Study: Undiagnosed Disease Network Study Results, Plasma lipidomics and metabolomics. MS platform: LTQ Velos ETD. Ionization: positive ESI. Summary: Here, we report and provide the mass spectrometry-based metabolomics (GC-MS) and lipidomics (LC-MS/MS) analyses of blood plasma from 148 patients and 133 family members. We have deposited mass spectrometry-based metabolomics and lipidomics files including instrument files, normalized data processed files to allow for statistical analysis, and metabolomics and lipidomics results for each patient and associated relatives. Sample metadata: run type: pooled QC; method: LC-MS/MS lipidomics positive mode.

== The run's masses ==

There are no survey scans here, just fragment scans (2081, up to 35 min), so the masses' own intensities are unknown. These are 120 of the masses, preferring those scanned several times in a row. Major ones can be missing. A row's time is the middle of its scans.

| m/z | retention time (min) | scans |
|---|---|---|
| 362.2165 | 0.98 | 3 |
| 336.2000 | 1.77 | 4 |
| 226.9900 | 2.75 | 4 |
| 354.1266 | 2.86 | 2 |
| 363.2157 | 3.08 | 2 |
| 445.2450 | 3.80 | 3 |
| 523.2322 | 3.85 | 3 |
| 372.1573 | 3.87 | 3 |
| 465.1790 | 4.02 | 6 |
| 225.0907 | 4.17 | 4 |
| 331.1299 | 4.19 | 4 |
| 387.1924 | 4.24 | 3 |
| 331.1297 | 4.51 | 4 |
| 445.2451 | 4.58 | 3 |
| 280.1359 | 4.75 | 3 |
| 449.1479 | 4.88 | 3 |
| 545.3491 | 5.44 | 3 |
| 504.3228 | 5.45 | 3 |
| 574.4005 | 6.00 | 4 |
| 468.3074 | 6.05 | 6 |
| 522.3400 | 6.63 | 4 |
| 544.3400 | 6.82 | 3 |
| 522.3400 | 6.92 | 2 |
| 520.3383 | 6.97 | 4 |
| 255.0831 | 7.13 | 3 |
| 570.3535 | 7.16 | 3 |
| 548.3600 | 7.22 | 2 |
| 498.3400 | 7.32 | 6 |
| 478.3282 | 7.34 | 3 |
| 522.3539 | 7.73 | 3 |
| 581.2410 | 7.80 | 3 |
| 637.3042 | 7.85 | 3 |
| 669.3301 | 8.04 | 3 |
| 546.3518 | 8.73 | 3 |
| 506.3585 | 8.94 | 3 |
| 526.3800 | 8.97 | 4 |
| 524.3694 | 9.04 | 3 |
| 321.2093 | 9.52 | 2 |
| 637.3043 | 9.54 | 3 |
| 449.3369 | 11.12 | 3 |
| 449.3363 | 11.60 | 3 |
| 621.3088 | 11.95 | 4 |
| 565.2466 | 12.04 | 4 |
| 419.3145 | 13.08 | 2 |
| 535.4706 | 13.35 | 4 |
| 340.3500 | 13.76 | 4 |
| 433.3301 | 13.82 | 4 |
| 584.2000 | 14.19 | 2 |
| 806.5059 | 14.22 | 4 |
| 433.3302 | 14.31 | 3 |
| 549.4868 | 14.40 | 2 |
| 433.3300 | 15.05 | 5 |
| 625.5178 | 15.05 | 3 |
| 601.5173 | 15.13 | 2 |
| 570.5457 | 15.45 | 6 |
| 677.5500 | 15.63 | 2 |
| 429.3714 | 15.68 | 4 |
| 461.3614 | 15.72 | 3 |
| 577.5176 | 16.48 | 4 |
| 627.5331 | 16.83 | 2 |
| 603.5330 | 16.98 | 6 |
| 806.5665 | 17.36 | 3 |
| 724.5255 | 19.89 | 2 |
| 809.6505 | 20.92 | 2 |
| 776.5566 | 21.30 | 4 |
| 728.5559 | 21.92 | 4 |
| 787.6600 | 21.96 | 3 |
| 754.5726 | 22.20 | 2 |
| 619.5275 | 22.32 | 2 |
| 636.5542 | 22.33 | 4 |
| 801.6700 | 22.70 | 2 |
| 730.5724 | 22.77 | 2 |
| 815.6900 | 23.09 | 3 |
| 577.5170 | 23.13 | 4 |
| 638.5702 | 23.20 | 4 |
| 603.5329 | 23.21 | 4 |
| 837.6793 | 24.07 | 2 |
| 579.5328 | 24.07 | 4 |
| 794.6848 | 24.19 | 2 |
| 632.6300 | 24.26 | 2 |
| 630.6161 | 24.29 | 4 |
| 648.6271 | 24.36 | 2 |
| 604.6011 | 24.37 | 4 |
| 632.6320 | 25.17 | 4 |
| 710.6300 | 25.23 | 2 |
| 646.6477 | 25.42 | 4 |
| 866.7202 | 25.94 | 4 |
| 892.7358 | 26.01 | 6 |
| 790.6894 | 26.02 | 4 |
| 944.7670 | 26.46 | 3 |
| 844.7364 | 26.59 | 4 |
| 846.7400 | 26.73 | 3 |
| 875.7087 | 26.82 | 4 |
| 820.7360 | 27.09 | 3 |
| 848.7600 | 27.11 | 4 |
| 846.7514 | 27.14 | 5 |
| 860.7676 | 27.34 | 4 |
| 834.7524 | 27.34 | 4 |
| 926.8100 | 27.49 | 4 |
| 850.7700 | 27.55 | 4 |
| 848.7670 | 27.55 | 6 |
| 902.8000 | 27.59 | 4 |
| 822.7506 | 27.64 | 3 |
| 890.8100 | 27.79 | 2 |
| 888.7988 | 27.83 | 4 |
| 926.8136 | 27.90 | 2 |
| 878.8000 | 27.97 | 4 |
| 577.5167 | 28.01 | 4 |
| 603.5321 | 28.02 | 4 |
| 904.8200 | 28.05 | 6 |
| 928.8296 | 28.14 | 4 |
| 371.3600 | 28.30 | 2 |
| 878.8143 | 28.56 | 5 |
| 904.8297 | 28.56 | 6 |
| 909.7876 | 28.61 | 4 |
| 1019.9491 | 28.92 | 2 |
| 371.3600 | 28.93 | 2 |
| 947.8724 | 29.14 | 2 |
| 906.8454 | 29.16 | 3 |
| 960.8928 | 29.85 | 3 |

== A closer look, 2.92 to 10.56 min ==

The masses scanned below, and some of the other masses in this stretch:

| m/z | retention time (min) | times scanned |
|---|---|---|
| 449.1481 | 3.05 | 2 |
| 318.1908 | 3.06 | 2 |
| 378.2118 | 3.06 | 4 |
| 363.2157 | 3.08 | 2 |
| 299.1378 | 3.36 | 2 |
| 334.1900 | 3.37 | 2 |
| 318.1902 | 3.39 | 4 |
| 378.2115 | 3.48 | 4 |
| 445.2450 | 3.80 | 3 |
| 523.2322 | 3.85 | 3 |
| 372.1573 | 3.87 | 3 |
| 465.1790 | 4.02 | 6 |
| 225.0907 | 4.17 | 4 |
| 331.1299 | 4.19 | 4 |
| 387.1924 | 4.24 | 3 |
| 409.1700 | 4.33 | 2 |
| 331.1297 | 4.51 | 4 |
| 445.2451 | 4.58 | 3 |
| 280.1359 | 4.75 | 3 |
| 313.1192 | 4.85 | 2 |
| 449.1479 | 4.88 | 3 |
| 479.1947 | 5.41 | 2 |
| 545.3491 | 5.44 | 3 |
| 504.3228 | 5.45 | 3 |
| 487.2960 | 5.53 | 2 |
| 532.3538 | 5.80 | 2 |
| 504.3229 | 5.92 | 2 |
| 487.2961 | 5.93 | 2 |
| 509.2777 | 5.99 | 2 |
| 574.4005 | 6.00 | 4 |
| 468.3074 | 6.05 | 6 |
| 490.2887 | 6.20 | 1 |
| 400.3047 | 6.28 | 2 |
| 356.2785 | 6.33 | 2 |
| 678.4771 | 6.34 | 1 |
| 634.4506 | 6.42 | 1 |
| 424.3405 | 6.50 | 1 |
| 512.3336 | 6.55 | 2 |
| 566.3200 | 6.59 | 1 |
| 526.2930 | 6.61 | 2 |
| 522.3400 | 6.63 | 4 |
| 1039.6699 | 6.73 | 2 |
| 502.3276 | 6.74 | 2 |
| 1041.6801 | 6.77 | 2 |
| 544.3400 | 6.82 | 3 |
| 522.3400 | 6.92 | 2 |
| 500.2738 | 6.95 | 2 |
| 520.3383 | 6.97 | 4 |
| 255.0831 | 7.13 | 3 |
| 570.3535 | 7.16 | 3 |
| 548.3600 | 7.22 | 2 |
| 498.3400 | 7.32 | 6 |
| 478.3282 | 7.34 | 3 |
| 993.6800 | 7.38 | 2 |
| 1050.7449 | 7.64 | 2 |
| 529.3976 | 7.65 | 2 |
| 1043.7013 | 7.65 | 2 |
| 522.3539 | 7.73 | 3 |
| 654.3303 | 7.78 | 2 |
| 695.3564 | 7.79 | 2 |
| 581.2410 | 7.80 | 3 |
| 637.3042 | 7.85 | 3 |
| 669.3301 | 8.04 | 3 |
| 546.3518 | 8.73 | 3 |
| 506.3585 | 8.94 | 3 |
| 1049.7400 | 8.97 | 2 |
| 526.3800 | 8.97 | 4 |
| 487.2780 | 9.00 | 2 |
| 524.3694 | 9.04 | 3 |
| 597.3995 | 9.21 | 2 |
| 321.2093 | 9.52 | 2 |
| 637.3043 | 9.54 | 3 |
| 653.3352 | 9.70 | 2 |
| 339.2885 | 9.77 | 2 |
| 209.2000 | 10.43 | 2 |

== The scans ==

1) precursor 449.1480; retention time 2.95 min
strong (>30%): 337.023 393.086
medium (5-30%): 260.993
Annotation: Mass differences fit C4H8 to 393.086. Formula candidates: C20H25N4O6S+ 0.18. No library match.

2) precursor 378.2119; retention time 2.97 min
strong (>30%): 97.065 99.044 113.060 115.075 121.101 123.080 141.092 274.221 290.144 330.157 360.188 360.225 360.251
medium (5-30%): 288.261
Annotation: Tentative composition C17H32NO8+. This scan alone may not settle the call.
Peak assignments:
97.065 C6H9O+
99.044 C5H7O2+
113.060 C6H9O2+
115.075 C6H11O2+
121.101 C9H13+
123.080 C8H11O+
141.092 C8H13O2+

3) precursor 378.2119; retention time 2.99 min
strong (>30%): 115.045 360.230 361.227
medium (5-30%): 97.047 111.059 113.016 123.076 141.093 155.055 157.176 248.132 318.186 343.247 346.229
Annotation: Tentative composition C17H32NO8+. This scan alone may not settle the call. Some main peaks are unassigned, so the spectrum may be mixed.

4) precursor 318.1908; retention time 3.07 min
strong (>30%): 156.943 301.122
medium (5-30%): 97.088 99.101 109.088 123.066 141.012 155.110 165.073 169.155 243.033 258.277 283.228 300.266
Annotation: Composition C15H28NO6+; not identified further. This scan alone may not settle the call. Some main peaks are unassigned, so the spectrum may be mixed.

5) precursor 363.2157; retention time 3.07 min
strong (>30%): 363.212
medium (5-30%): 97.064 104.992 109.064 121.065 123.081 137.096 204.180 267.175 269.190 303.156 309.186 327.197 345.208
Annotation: Mass differences fit 3 H2O to 309.186. By mass alone: 137.096 C9H13O+, 123.081 C8H11O+, 121.065 C8H9O+, 109.064 C7H9O+. No confident formula. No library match.

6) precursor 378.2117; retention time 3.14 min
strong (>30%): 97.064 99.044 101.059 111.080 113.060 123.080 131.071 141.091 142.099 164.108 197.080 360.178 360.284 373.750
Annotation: Tentative composition C17H32NO8+. This scan alone may not settle the call.
Peak assignments:
97.064 C6H9O+
99.044 C5H7O2+
101.059 C5H9O2+
111.080 C7H11O+
113.060 C6H9O2+
123.080 C8H11O+
131.071 C6H11O3+
141.091 C8H13O2+
164.108 C10H14NO+
197.080 C10H13O4+
360.178 C17H28O8+•

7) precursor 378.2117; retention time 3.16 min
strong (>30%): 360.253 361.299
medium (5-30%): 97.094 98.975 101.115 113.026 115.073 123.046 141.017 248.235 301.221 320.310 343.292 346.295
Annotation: Tentative composition C17H32NO8+. This scan alone may not settle the call. Some main peaks are unassigned, so the spectrum may be mixed.

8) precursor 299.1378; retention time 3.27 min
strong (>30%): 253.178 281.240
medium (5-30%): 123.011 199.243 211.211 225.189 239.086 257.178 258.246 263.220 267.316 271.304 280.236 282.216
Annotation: Tentative composition C17H19N2O3+. This scan alone may not settle the call. Some main peaks are unassigned, so the spectrum may be mixed.

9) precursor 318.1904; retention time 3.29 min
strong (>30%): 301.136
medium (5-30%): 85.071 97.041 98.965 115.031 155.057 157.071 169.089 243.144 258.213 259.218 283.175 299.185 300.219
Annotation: Composition C15H28NO6+; not identified further. This scan alone may not settle the call. Some main peaks are unassigned, so the spectrum may be mixed.

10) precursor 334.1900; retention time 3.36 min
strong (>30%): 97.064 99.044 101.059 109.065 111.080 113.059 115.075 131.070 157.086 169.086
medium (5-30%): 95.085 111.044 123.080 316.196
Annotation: By mass alone: 169.086 C9H13O3+, 157.086 C8H13O3+, 131.070 C6H11O3+, 123.080 C8H11O+, 115.075 C6H11O2+, 113.059 C6H9O2+, 111.080 C7H11O+, 111.044 C6H7O2+, 109.065 C7H9O+, 101.059 C5H9O2+, 99.044 C5H7O2+, 97.064 C6H9O+, 95.085 C7H11+. No confident formula. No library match.

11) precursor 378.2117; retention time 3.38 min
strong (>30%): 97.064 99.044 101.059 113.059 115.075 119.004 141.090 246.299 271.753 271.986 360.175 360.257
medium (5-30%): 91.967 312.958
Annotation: Tentative composition C17H32NO8+. The call may need more than this one scan.
Peak assignments:
97.064 C6H9O+
99.044 C5H7O2+
101.059 C5H9O2+
113.059 C6H9O2+
115.075 C6H11O2+
141.090 C8H13O2+

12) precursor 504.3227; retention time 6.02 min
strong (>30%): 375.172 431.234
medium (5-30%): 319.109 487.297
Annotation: Tentative composition C29H47NO4P+.
Possible structures for C29H43O4P [M+NH4]+ (probability):
CC(C)(C)c1cc2c(c(C(C)(C)C)c1)OP(=O)(O)Oc1c(cc(C(C)(C)C)cc1C(C)(C)C)C2, p=47%
not listed, p=53%
Peak assignments:
319.109 C17H20O4P+ loss of C12H27N
375.172 C21H28O4P+ loss of C8H19N
431.234 C25H36O4P+ loss of C4H11N
487.297 C29H44O4P+ loss of NH3

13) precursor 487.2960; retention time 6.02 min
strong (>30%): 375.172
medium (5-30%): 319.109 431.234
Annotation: Tentatively CC(C)(C)c1cc2c(c(C(C)(C)C)c1)OP(=O)(O)Oc1c(cc(C(C)(C)C)cc1C(C)(C)C)C2 (C29H43O4P, [M+H]+). Class: Organic phosphoric acids and derivatives.
Possible structures for C29H43O4P [M+H]+ (probability):
CC(C)(C)c1cc2c(c(C(C)(C)C)c1)OP(=O)(O)Oc1c(cc(C(C)(C)C)cc1C(C)(C)C)C2, p=54%
CC(C)(C)c1ccc2c(C(C)(C)C)c1Cc1c(C(C)(C)C)ccc(c1C(C)(C)C)OP(=O)(O)O2, p=4%
COP1(=O)Oc2c(cc(C(C)(C)C)cc2C(C)(C)C)-c2cc(C(C)(C)C)cc(C(C)(C)C)c2O1, p=4%
CC(C)(C)c1cc2c(c(C(C)(C)C)c1)Cc1c(cc(C(C)(C)C)cc1C(C)(C)C)OP(=O)(O)O2, p=4%
not listed, p=34%
Peak assignments:
319.109 C17H20O4P+ loss of C12H24
375.172 C21H28O4P+ loss of C8H16
431.234 C25H36O4P+ loss of C4H8

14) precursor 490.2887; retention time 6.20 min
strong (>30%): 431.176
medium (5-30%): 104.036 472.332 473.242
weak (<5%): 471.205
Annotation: Composition C22H46NNaO7P+; not identified further. This scan alone may not settle the call. Some main peaks are unassigned, so the spectrum may be mixed.

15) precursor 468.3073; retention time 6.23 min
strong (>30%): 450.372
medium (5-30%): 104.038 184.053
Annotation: Composition C22H47NO7P+; not identified further. This scan alone may not settle the call. Some main peaks are unassigned, so the spectrum may be mixed.

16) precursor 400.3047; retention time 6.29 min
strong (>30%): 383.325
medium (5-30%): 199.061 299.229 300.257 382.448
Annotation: Tentative composition C22H42NO5+. This scan alone may not settle the call. Some main peaks are unassigned, so the spectrum may be mixed.

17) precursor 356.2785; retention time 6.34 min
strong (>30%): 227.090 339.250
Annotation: Tentative composition C20H38NO4+. Some main peaks are unassigned, so the spectrum may be mixed.

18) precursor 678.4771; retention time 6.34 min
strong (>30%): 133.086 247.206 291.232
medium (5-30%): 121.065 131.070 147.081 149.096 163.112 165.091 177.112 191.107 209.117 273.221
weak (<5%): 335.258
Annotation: [M+NH4]+ of C35H64O11; a weak lead is CCCCCCCCCc1ccc(OCCOCCOCCOCCOCCOCCOCCOCCOCCOCCO)cc1 or something close to it. Class: Phenol ethers.
Possible structures for C35H64O11 [M+NH4]+ (probability):
CCCCCCCCCc1ccc(OCCOCCOCCOCCOCCOCCOCCOCCOCCOCCO)cc1, p=34%
CC(C)CC(C)CC(C)c1ccc(OCCOCCOCCOCCOCCOCCOCCOCCOCCOCCO)cc1, p=6%
CCC(C)CCC(CC)c1ccc(OCCOCCOCCOCCOCCOCCOCCOCCOCCOCCO)cc1, p=6%
CCCCCCC(C)(C)c1ccc(OCCOCCOCCOCCOCCOCCOCCOCCOCCOCCO)cc1, p=4%
CC(C)CCCCCCc1ccc(OCCOCCOCCOCCOCCOCCOCCOCCOCCOCCO)cc1, p=3%
not listed, p=47%
Peak assignments:
121.065 C8H9O+
131.070 C6H11O3+
133.086 C6H13O3+
147.081 C10H11O+
149.096 C10H13O+
163.112 C11H15O+
165.091 C10H13O2+
177.112 C8H17O4+
191.107 C12H15O2+
209.117 C12H17O3+
247.206 C17H27O+
273.221 C19H29O+
291.232 C19H31O2+
335.258 C21H35O3+

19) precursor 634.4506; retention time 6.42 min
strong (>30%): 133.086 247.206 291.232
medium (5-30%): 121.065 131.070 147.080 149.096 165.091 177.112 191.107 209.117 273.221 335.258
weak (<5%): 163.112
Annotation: Tentatively Nonoxynol-9, CCCCCCCCCc1ccc(OCCOCCOCCOCCOCCOCCOCCOCCOCCO)cc1 (C33H60O10, [M+NH4]+). Class: Phenol ethers.
Possible structures for C33H60O10 [M+NH4]+ (probability):
Nonoxynol-9, CCCCCCCCCc1ccc(OCCOCCOCCOCCOCCOCCOCCOCCOCCO)cc1, p=52%
CCC(C)CCC(CC)c1ccc(OCCOCCOCCOCCOCCOCCOCCOCCOCCO)cc1, p=7%
CCC(C)CC(C)(CC)c1ccc(OCCOCCOCCOCCOCCOCCOCCOCCOCCO)cc1, p=6%
CCCCCCC(C)(C)c1ccc(OCCOCCOCCOCCOCCOCCOCCOCCOCCO)cc1, p=5%
not listed, p=30%
Peak assignments:
121.065 C8H9O+
131.070 C6H11O3+
133.086 C6H13O3+
147.080 C10H11O+
149.096 C10H13O+
163.112 C11H15O+
165.091 C10H13O2+
177.112 C8H17O4+
191.107 C12H15O2+
209.117 C12H17O3+
247.206 C17H27O+
273.221 C19H29O+
291.232 C19H31O2+
335.258 C21H35O3+

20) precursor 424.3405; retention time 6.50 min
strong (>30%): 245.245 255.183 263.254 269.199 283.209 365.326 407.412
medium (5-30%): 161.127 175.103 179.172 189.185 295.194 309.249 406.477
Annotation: Tentative composition C25H46NO4+. This scan alone may not settle the call.

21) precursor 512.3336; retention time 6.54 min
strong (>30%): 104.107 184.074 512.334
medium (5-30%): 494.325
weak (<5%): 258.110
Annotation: Tentatively the lipid LPC 16:0;O (C24H50NO8P, [M+H]+).
Peak assignments:
104.107 C5H14NO+
184.074 C5H15NO4P+
258.110 C8H21NO6P+
494.325 C24H49NO7P+ loss of H2O
512.334 C24H51NO8P+ (precursor)

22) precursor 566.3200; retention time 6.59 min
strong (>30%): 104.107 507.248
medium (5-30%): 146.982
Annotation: Probably LPC 20:4, C28H50NO7P, as [M+Na]+.
Peak assignments:
104.107 C5H14NO+
146.982 C2H5NaO4P+
507.248 C25H41NaO7P+ loss of C3H9N

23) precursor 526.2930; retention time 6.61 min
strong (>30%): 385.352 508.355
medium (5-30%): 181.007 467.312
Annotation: Composition C27H45NO7P+; not identified further. This scan alone may not settle the call. Some main peaks are unassigned, so the spectrum may be mixed.

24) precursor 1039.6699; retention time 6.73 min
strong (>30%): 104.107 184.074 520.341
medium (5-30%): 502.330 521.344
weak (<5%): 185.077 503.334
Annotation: Tentative composition C52H101N2O14P2+. Class: Glycerophospholipids.
Peak assignments:
104.107 C5H14NO+
184.074 C5H15NO4P+

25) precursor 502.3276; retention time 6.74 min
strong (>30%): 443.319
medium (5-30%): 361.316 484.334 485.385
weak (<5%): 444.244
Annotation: Tentative composition C26H49NO6P+. This scan alone may not settle the call.

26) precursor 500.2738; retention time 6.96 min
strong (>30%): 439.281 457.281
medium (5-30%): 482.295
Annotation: Composition C23H44NNaO7P+; not identified further. This scan alone may not settle the call. Some main peaks are unassigned, so the spectrum may be mixed.

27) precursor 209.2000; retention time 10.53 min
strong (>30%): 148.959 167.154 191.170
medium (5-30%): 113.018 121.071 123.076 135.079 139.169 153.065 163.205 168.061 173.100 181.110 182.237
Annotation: Mass differences fit C3H6 to 167.154. By mass alone: 167.154 C10H19N2+. No confident formula. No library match.

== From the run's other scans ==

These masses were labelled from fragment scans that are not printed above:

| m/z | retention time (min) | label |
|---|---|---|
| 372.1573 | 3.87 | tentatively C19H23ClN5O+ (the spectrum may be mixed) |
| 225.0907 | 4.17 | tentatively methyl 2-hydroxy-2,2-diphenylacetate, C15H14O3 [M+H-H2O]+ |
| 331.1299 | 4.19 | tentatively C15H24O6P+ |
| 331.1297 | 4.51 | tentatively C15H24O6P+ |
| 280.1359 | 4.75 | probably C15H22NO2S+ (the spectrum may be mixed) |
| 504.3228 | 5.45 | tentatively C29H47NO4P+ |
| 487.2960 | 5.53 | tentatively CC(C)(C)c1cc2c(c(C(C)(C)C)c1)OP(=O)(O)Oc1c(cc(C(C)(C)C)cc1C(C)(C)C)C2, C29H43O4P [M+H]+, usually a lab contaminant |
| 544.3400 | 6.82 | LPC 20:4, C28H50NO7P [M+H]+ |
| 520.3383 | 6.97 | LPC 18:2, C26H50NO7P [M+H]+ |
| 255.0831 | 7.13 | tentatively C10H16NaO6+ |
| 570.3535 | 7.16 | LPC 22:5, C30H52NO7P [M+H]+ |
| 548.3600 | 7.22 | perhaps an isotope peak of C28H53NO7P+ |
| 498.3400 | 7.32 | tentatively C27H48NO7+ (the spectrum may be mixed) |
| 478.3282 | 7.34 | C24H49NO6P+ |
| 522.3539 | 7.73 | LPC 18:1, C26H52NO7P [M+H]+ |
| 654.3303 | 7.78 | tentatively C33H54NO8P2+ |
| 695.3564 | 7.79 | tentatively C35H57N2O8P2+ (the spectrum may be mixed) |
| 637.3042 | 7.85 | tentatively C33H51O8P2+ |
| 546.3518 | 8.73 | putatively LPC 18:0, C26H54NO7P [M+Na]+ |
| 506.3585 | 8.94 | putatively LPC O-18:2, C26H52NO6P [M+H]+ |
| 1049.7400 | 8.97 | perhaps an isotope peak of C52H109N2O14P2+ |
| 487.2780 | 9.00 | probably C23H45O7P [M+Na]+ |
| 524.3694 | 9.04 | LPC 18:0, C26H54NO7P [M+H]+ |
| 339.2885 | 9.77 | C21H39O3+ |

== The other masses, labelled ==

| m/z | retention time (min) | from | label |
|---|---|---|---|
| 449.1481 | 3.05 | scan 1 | no label |
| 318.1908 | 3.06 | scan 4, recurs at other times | probably C15H28NO6+ (the spectrum may be mixed) (perhaps background, or a peak's tail) |
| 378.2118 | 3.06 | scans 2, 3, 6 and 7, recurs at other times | tentatively C17H32NO8+ (perhaps background, or a peak's tail) |
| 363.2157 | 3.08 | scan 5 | no label |
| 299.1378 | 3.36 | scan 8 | tentatively C17H19N2O3+ (the spectrum may be mixed) |
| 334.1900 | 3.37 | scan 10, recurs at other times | no label (perhaps background, or a peak's tail) |
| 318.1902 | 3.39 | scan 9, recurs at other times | probably C15H28NO6+ (the spectrum may be mixed) (perhaps background, or a peak's tail) |
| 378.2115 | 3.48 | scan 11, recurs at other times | tentatively C17H32NO8+ (perhaps background, or a peak's tail) |
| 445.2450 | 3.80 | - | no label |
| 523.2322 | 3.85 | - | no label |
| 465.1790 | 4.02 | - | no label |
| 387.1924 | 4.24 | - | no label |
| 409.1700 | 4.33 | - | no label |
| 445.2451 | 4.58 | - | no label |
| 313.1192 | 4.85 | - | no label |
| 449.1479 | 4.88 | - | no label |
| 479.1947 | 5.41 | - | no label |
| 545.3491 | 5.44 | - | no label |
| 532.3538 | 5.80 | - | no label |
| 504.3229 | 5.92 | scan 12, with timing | probably [M+NH4]+ of the molecule that gives 487.2961 (C29H43O4P), usually a lab contaminant |
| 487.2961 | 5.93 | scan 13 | tentatively CC(C)(C)c1cc2c(c(C(C)(C)C)c1)OP(=O)(O)Oc1c(cc(C(C)(C)C)cc1C(C)(C)C)C2, C29H43O4P [M+H]+, usually a lab contaminant |
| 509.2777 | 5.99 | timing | probably [M+Na]+ of the molecule that gives 487.2961 (C29H43O4P), usually a lab contaminant |
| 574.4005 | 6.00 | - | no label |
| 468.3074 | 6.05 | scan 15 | probably C22H47NO7P+ (the spectrum may be mixed) |
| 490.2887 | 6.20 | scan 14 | probably C22H46NNaO7P+ (the spectrum may be mixed) |
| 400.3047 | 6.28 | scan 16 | tentatively C22H42NO5+ (the spectrum may be mixed) |
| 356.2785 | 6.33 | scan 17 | tentatively C20H38NO4+ (the spectrum may be mixed) |
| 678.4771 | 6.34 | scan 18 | tentatively CCCCCCCCCc1ccc(OCCOCCOCCOCCOCCOCCOCCOCCOCCOCCO)cc1 or an isomer, C35H64O11 [M+NH4]+, usually a lab contaminant |
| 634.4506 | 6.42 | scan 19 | tentatively Nonoxynol-9, C33H60O10 [M+NH4]+, usually a lab contaminant |
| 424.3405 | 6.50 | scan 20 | tentatively C25H46NO4+ |
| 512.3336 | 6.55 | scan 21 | tentatively LPC 16:0;O, C24H50NO8P [M+H]+ |
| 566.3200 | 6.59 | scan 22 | likely LPC 20:4, C28H50NO7P [M+Na]+ |
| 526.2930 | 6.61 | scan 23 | probably C27H45NO7P+ (the spectrum may be mixed) |
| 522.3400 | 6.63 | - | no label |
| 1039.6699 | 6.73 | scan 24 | tentatively C52H101N2O14P2+ |
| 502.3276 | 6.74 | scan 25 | tentatively C26H49NO6P+ |
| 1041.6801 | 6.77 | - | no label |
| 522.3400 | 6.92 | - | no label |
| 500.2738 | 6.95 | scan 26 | probably C23H44NNaO7P+ (the spectrum may be mixed) |
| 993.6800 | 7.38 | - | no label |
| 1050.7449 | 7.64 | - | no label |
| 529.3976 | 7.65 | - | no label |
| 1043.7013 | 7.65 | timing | probably [2M+H]+ of the molecule that gives 522.3539 (LPC 18:1) |
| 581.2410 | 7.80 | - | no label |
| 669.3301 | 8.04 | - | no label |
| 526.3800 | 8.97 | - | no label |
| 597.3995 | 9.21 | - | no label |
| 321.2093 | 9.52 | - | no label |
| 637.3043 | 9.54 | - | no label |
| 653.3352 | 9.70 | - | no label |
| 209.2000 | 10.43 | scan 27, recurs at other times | no label (perhaps background, or a peak's tail) |

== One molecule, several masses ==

- At 5.93 min, 3 masses probably come from one molecule, tentatively CC(C)(C)c1cc2c(c(C(C)(C)C)c1)OP(=O)(O)Oc1c(cc(C(C)(C)C)cc1C(C)(C)C)C2 (C29H43O4P), usually a lab contaminant: 487.2961 [M+H]+, 509.2777 [M+Na]+ and 504.3229 [M+NH4]+.
- At 7.73 min, 2 masses probably come from one molecule, LPC 18:1 (C26H52NO7P): 522.3539 [M+H]+ and 1043.7013 [2M+H]+.